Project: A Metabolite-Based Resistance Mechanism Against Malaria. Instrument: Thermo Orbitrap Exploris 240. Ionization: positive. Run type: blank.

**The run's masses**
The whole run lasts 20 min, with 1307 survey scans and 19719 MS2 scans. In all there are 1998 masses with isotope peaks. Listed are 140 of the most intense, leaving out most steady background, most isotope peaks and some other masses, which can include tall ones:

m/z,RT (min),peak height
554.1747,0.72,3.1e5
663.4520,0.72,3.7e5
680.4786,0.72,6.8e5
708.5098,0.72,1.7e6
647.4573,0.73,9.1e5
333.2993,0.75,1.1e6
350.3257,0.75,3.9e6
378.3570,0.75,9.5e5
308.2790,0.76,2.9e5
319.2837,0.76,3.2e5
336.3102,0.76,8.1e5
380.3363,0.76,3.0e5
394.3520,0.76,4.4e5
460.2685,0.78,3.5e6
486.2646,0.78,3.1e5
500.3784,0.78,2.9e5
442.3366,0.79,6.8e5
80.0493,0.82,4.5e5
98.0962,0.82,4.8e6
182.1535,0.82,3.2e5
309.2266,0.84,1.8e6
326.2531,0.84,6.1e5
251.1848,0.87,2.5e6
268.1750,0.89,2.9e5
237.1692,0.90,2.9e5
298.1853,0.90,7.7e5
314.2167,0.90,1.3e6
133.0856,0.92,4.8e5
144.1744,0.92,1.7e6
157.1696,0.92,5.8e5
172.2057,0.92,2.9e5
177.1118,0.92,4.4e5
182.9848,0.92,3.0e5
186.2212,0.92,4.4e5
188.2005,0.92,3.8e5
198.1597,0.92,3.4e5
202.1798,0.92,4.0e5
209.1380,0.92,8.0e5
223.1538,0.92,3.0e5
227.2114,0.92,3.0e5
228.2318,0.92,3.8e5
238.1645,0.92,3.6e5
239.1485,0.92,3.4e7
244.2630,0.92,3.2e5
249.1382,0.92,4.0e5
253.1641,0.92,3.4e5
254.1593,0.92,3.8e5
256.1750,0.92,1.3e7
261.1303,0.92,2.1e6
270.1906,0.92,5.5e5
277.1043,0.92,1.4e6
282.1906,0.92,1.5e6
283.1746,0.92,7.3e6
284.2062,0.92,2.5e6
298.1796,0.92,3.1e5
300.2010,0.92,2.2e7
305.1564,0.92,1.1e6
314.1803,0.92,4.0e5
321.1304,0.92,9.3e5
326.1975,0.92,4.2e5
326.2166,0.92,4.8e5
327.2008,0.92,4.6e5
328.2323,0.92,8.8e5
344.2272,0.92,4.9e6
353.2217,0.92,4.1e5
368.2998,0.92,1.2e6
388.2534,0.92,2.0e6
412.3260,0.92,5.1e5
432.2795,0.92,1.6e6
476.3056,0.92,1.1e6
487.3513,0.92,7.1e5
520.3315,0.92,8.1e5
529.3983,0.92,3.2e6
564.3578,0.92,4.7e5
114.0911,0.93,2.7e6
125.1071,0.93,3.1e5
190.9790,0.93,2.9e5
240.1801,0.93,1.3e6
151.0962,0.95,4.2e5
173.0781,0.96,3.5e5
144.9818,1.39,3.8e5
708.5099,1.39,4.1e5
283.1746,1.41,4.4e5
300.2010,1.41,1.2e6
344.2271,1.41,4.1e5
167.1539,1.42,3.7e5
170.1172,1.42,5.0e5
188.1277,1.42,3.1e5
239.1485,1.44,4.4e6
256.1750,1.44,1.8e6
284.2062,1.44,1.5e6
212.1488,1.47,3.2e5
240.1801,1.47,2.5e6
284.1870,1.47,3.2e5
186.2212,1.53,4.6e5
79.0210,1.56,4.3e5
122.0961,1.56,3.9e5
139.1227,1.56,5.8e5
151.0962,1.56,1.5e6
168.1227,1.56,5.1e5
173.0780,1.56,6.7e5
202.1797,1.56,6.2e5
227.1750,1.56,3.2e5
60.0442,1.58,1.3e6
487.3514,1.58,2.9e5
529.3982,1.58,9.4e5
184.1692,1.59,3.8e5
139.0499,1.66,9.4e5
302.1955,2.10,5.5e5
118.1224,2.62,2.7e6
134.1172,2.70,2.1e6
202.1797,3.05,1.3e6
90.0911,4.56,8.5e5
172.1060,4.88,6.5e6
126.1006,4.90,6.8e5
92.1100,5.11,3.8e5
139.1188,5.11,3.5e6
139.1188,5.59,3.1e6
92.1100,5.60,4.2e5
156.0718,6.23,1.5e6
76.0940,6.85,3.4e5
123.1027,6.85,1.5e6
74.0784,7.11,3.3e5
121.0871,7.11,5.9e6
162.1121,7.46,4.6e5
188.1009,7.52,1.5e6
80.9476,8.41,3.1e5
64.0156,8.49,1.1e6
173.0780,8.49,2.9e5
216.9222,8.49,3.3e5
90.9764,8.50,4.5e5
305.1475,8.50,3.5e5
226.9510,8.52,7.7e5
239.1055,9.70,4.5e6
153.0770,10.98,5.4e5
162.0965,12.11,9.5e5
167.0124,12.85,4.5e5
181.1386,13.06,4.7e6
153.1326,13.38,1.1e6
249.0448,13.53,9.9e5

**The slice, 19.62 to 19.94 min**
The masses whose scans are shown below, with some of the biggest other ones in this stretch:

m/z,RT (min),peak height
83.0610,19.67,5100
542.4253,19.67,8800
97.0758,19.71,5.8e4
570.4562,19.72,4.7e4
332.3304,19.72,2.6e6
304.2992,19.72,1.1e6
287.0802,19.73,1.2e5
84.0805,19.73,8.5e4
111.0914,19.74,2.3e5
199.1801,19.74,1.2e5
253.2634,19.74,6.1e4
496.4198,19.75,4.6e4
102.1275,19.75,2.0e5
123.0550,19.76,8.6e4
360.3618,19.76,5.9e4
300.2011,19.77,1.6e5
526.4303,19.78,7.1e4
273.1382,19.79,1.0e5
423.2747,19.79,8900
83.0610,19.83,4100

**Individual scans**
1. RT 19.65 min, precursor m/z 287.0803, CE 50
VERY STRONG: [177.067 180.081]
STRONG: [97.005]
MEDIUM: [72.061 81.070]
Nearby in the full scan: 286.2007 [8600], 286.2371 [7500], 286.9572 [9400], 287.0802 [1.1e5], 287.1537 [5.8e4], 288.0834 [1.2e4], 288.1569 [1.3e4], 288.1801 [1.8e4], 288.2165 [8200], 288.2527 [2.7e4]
Likely formula C9H20O6P2 ([M+H]+, ion C9H21O6P2+).
Candidates for C9H20O6P2 [M+H]+, with the chance of each:
- CCC1(COP(C)(=O)OC)COP(C)(=O)OC1 0.31
- none of these 0.69
Assigned peaks:
- 177.067: C7H14O3P+
- 97.005: CH6O3P+
- 81.070: C6H9+

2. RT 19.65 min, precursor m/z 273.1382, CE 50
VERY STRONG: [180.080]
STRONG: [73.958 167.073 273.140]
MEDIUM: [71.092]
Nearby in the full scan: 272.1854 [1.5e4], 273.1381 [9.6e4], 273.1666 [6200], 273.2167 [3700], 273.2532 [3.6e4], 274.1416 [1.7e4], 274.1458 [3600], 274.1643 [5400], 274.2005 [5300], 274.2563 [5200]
Best ion formula, uncertain: C19H17N2+.
Candidates for C19H16N2 [M+H]+, with the chance of each:
- N,N'-diphenylbenzenecarboximidamide, c1ccc(N=C(Nc2ccccc2)c2ccccc2)cc1 0.17
- N-(benzhydrylideneamino)aniline, c1ccc(NN=C(c2ccccc2)c2ccccc2)cc1 0.04
- none of these 0.79
Assigned peaks:
- 273.140: precursor
- 180.080: C13H10N+
- 167.073: C12H9N+•

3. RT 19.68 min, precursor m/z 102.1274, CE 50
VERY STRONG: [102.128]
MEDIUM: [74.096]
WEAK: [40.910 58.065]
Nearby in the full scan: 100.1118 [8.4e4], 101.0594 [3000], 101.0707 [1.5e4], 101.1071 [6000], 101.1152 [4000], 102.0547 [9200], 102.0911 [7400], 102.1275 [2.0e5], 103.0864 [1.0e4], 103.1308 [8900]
Likely formula C6H15N ([M+H]+, ion C6H16N+). Class: Organonitrogen compounds.
Candidates for C6H15N [M+H]+, with the chance of each:
- Triethylamine, CCN(CC)CC 0.30
- hexylamine, CCCCCCN 0.10
- none of these 0.60
Assigned peaks:
- 102.128: precursor
- 74.096: C4H12N+
- 58.065: C3H8N+

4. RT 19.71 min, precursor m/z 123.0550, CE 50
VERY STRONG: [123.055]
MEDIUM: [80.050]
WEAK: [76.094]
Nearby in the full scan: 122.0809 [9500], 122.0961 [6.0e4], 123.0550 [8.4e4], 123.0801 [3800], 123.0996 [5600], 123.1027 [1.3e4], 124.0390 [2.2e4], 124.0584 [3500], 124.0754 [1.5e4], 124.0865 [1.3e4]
Likely formula C6H6N2O ([M+H]+, ion C6H7N2O+). This scan alone may not settle the call.
Candidates for C6H6N2O [M+H]+, with the chance of each:
- Nicotinamide, NC(=O)c1cccnc1 0.45
- Isonicotinamide, NC(=O)c1ccncc1 0.10
- none of these 0.45
Assigned peaks:
- 123.055: precursor
- 80.050: C5H6N+

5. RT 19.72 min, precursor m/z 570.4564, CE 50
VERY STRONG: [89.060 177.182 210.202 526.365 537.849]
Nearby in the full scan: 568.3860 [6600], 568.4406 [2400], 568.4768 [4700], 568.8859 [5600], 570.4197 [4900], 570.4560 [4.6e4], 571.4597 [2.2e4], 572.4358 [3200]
Best ion formula, uncertain: C29H64NO9+. This scan alone may not settle the call. Some main peaks are unassigned, so the spectrum may be mixed.

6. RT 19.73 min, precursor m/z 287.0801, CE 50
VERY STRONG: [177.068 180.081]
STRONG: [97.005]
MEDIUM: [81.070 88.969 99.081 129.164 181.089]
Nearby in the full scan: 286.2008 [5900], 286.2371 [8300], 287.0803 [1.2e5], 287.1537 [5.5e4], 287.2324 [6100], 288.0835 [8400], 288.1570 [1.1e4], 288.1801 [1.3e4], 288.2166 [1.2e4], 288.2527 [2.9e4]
Best ion formula, uncertain: C9H21O6P2+.
Candidates for C9H20O6P2 [M+H]+, with the chance of each:
- CCC1(COP(C)(=O)OC)COP(C)(=O)OC1 0.27
- none of these 0.73
Assigned peaks:
- 177.068: C7H14O3P+
- 129.164: C9H21+
- 99.081: C6H11O+
- 97.005: CH6O3P+
- 81.070: C6H9+

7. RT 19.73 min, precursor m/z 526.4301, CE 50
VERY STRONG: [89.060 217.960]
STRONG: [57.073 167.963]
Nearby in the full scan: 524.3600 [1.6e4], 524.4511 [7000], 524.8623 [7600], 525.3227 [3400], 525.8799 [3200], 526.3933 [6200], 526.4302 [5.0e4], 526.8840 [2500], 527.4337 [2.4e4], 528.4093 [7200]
Best ion formula, uncertain: C27H60NO8+. This scan alone may not settle the call. Some main peaks are unassigned, so the spectrum may be mixed.

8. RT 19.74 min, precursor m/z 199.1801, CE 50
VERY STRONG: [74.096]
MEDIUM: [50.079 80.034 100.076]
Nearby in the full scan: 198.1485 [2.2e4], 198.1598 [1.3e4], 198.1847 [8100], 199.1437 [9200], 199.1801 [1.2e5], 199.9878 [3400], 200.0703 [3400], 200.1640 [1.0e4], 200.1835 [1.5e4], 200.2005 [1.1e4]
Best ion formula, uncertain: C11H23N2O+. Class: Organic carbonic acids and derivatives.
Candidates for C11H22N2O [M+H]+, with the chance of each:
- 3-cyclohexyl-1,1-diethylurea, CCN(CC)C(=O)NC1CCCCC1 0.26
- none of these 0.74
Assigned peaks:
- 100.076: C5H10NO+
- 74.096: C4H12N+

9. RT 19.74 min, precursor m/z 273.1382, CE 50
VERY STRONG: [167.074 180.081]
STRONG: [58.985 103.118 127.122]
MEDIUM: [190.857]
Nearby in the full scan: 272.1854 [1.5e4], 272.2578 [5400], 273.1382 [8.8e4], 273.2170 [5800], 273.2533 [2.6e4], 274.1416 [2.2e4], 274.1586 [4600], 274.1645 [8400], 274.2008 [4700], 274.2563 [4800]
The ion is C19H17N2+. This scan alone may not settle the call.

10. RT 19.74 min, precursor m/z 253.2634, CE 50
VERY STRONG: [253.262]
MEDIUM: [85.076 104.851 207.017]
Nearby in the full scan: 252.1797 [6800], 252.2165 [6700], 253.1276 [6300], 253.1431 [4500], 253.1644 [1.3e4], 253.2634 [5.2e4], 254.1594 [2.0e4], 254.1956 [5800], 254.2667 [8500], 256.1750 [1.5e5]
Best ion formula, uncertain: C16H33N2+.

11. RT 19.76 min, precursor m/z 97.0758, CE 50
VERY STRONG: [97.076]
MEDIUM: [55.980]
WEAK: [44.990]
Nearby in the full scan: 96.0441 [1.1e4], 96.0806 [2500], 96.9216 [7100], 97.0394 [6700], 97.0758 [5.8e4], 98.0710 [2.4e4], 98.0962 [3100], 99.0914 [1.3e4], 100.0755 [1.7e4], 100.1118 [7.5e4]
Best ion formula, uncertain: C5H9N2+. This scan alone may not settle the call.

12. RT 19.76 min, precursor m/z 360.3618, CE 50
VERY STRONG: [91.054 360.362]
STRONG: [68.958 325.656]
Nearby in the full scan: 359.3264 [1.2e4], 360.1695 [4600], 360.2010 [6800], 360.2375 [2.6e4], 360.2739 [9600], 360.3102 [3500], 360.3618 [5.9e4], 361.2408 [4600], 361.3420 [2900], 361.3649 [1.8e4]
Best ion formula, uncertain: C25H46N+.
Assigned peaks:
- 360.362: precursor
- 91.054: C7H7+

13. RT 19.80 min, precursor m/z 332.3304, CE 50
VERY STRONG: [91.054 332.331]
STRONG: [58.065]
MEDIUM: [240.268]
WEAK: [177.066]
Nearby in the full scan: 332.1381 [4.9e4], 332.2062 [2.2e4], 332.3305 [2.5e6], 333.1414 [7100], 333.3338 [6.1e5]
Benzyl-dimethyl-tetradecylammonium, CCCCCCCCCCCCCC[N+](C)(C)Cc1ccccc1 or a close isomer (C23H42N, [M]+). Class: Benzene and substituted derivatives.
Assigned peaks:
- 332.331: precursor
- 240.268: C16H34N+
- 91.054: C7H7+
- 58.065: C3H8N+

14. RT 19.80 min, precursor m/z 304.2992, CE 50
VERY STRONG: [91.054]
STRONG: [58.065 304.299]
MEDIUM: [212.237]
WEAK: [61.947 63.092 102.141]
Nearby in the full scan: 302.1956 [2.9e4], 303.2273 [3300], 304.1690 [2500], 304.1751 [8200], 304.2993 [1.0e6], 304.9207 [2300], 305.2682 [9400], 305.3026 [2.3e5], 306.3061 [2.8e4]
Benzododecinium, CCCCCCCCCCCC[N+](C)(C)Cc1ccccc1 or a close isomer (C21H38N, [M]+). Class: Benzene and substituted derivatives.
Assigned peaks:
- 304.299: precursor
- 212.237: C14H30N+
- 91.054: C7H7+
- 58.065: C3H8N+

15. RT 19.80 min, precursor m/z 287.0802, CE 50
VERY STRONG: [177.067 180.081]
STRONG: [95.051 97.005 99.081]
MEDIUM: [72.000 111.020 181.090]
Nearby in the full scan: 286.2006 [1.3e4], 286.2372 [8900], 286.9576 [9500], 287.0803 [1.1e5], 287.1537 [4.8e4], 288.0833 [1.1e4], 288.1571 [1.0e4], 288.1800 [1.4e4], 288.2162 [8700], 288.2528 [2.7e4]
Best ion formula, uncertain: C9H21O6P2+.
Candidates for C9H20O6P2 [M+H]+, with the chance of each:
- CCC1(COP(C)(=O)OC)COP(C)(=O)OC1 0.26
- none of these 0.74
Assigned peaks:
- 177.067: C7H14O3P+
- 111.020: C2H8O3P+
- 99.081: C6H11O+
- 97.005: CH6O3P+

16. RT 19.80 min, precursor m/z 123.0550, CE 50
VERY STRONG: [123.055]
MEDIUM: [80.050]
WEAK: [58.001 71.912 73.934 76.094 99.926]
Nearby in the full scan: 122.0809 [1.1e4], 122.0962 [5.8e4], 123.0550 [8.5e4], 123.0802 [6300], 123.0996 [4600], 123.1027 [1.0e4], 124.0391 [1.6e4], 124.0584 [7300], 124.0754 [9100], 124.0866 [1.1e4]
[M+H]+ of C6H6N2O; best candidate, uncertain: Nicotinamide, NC(=O)c1cccnc1.

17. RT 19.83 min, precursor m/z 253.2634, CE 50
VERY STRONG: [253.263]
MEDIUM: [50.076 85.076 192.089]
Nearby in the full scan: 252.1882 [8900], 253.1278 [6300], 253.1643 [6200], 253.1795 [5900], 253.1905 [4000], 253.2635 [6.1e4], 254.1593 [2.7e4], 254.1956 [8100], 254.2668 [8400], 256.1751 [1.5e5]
Best ion formula, uncertain: C16H33N2+. This scan alone may not settle the call.

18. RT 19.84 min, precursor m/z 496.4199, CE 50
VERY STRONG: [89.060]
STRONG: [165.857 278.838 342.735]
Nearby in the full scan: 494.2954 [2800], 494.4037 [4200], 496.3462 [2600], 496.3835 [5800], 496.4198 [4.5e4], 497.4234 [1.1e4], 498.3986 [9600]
The ion is C26H58NO7+. This scan alone may not settle the call. Some main peaks are unassigned, so the spectrum may be mixed.

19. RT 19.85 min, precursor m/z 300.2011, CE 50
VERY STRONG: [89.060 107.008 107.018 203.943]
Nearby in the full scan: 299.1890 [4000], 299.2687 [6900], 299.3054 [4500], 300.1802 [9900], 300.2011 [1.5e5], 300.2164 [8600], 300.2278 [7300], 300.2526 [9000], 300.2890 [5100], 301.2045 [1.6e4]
Best ion formula, uncertain: C12H30NO7+. This ion alone may not settle the call. Some main peaks are unassigned, so the spectrum may be mixed.

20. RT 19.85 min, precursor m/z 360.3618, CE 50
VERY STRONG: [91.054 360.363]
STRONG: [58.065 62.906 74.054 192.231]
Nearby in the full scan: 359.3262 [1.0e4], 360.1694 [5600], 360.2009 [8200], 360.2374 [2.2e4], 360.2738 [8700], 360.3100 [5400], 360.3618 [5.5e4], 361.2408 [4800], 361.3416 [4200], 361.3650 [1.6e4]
Tentatively Cetalkonium, CCCCCCCCCCCCCCCC[N+](C)(C)Cc1ccccc1 or a related isomer (C25H46N, [M]+). Class: Benzene and substituted derivatives.
Candidates for C25H46N [M]+, with the chance of each:
- Cetalkonium, CCCCCCCCCCCCCCCC[N+](C)(C)Cc1ccccc1 0.32
- none of these 0.68
Assigned peaks:
- 360.363: precursor
- 91.054: C7H7+
- 58.065: C3H8N+

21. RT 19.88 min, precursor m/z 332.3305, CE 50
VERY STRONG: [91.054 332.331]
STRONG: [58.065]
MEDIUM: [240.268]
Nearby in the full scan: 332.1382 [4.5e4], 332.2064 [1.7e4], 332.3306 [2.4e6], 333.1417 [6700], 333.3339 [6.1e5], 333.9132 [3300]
Benzyl-dimethyl-tetradecylammonium, CCCCCCCCCCCCCC[N+](C)(C)Cc1ccccc1 or a close isomer (C23H42N, [M]+). Class: Benzene and substituted derivatives.
Assigned peaks:
- 332.331: precursor
- 240.268: C16H34N+
- 91.054: C7H7+
- 58.065: C3H8N+

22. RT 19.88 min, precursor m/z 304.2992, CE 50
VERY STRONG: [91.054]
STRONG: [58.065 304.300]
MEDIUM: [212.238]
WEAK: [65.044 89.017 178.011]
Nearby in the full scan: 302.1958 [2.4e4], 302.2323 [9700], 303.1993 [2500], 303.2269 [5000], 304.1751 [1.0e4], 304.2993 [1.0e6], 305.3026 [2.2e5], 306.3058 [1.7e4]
The ion is C21H38N+. Class: Benzene and substituted derivatives.
Assigned peaks:
- 304.300: precursor
- 212.238: C14H30N+
- 91.054: C7H7+
- 58.065: C3H8N+

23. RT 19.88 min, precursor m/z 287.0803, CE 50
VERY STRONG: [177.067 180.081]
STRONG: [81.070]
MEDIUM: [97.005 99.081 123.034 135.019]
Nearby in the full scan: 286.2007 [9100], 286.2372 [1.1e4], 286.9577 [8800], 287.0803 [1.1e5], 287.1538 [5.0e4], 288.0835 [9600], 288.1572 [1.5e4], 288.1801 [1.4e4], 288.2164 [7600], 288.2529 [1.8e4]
Best ion formula, uncertain: C9H21O6P2+.
Candidates for C9H20O6P2 [M+H]+, with the chance of each:
- CCC1(COP(C)(=O)OC)COP(C)(=O)OC1 0.27
- none of these 0.73
Assigned peaks:
- 177.067: C7H14O3P+
- 99.081: C6H11O+
- 97.005: CH6O3P+
- 81.070: C6H9+

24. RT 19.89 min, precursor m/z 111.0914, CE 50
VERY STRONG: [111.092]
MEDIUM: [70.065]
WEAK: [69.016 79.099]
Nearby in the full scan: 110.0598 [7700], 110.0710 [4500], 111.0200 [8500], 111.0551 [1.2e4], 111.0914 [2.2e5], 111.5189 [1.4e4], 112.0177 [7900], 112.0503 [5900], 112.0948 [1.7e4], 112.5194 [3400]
The ion is C6H11N2+.
Assigned peaks:
- 111.092: precursor
- 70.065: C4H8N+

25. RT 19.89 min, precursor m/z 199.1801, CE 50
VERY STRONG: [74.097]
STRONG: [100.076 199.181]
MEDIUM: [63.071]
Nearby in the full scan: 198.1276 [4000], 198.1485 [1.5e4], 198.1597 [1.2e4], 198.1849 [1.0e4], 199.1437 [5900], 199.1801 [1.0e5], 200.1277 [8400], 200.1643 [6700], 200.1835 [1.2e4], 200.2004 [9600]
Likely formula C11H22N2O ([M+H]+, ion C11H23N2O+).
Candidates for C11H22N2O [M+H]+, with the chance of each:
- 3-cyclohexyl-1,1-diethylurea, CCN(CC)C(=O)NC1CCCCC1 0.30
- none of these 0.70
Assigned peaks:
- 199.181: precursor
- 100.076: C5H10NO+
- 74.097: C4H12N+

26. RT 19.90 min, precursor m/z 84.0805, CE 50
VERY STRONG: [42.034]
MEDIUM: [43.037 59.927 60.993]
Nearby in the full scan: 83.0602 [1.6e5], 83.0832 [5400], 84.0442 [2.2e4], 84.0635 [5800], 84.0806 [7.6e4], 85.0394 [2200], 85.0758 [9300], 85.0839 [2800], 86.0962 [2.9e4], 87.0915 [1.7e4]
The ion is C5H10N+. Possibly formed in the source.
Assigned peaks:
- 42.034: C2H4N+

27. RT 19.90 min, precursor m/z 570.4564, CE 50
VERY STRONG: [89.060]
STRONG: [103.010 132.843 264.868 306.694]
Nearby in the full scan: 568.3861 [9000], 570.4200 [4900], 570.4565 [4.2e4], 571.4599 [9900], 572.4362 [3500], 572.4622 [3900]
Best ion formula, uncertain: C29H64NO9+. This scan alone may not settle the call. Some main peaks are unassigned, so the spectrum may be mixed.

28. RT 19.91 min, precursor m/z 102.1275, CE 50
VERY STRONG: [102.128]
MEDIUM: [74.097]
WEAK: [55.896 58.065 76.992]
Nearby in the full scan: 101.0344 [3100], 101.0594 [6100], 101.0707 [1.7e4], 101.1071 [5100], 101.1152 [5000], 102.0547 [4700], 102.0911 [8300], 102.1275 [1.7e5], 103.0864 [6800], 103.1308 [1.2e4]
Likely formula C6H15N ([M+H]+, ion C6H16N+). Class: Organonitrogen compounds.
Candidates for C6H15N [M+H]+, with the chance of each:
- Triethylamine, CCN(CC)CC 0.30
- hexylamine, CCCCCCN 0.10
- none of these 0.60
Assigned peaks:
- 102.128: precursor
- 74.097: C4H12N+
- 58.065: C3H8N+

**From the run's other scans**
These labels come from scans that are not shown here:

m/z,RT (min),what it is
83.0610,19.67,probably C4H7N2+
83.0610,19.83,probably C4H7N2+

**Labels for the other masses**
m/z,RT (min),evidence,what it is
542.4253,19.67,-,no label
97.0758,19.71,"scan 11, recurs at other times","tentatively C5H9N2+ (perhaps background, or a peak's tail)"
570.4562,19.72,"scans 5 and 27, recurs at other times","tentatively C29H64NO9+ (the spectrum may be mixed) (perhaps background, or a peak's tail)"
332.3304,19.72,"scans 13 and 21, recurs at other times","Benzyl-dimethyl-tetradecylammonium or an isomer, C23H42N [M]+, usually a lab contaminant (perhaps background, or a peak's tail)"
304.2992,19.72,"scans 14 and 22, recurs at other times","Benzododecinium or an isomer, C21H38N [M]+, usually a lab contaminant (perhaps background, or a peak's tail)"
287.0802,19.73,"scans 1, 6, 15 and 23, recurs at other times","probably C9H20O6P2 [M+H]+ (perhaps background, or a peak's tail)"
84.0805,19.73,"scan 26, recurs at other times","C5H10N+ (perhaps background, or a peak's tail)"
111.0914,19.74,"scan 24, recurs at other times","C6H11N2+ (perhaps background, or a peak's tail)"
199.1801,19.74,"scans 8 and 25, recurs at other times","probably C11H22N2O [M+H]+ (perhaps background, or a peak's tail)"
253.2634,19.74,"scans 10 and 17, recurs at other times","tentatively C16H33N2+ (perhaps background, or a peak's tail)"
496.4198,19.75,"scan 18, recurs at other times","probably C26H58NO7+ (the spectrum may be mixed) (perhaps background, or a peak's tail)"
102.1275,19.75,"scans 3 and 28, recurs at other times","probably C6H15N [M+H]+ (perhaps background, or a peak's tail)"
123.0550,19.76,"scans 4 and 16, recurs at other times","tentatively Nicotinamide, C6H6N2O [M+H]+ (perhaps background, or a peak's tail)"
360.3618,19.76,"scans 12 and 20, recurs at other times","tentatively Cetalkonium or an isomer, C25H46N [M]+, usually a lab contaminant (perhaps background, or a peak's tail)"
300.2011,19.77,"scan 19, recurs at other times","tentatively C12H30NO7+ (the spectrum may be mixed) (perhaps background, or a peak's tail)"
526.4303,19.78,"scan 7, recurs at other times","tentatively C27H60NO8+ (the spectrum may be mixed) (perhaps background, or a peak's tail)"
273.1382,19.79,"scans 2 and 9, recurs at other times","tentatively C19H17N2+ (perhaps background, or a peak's tail)"
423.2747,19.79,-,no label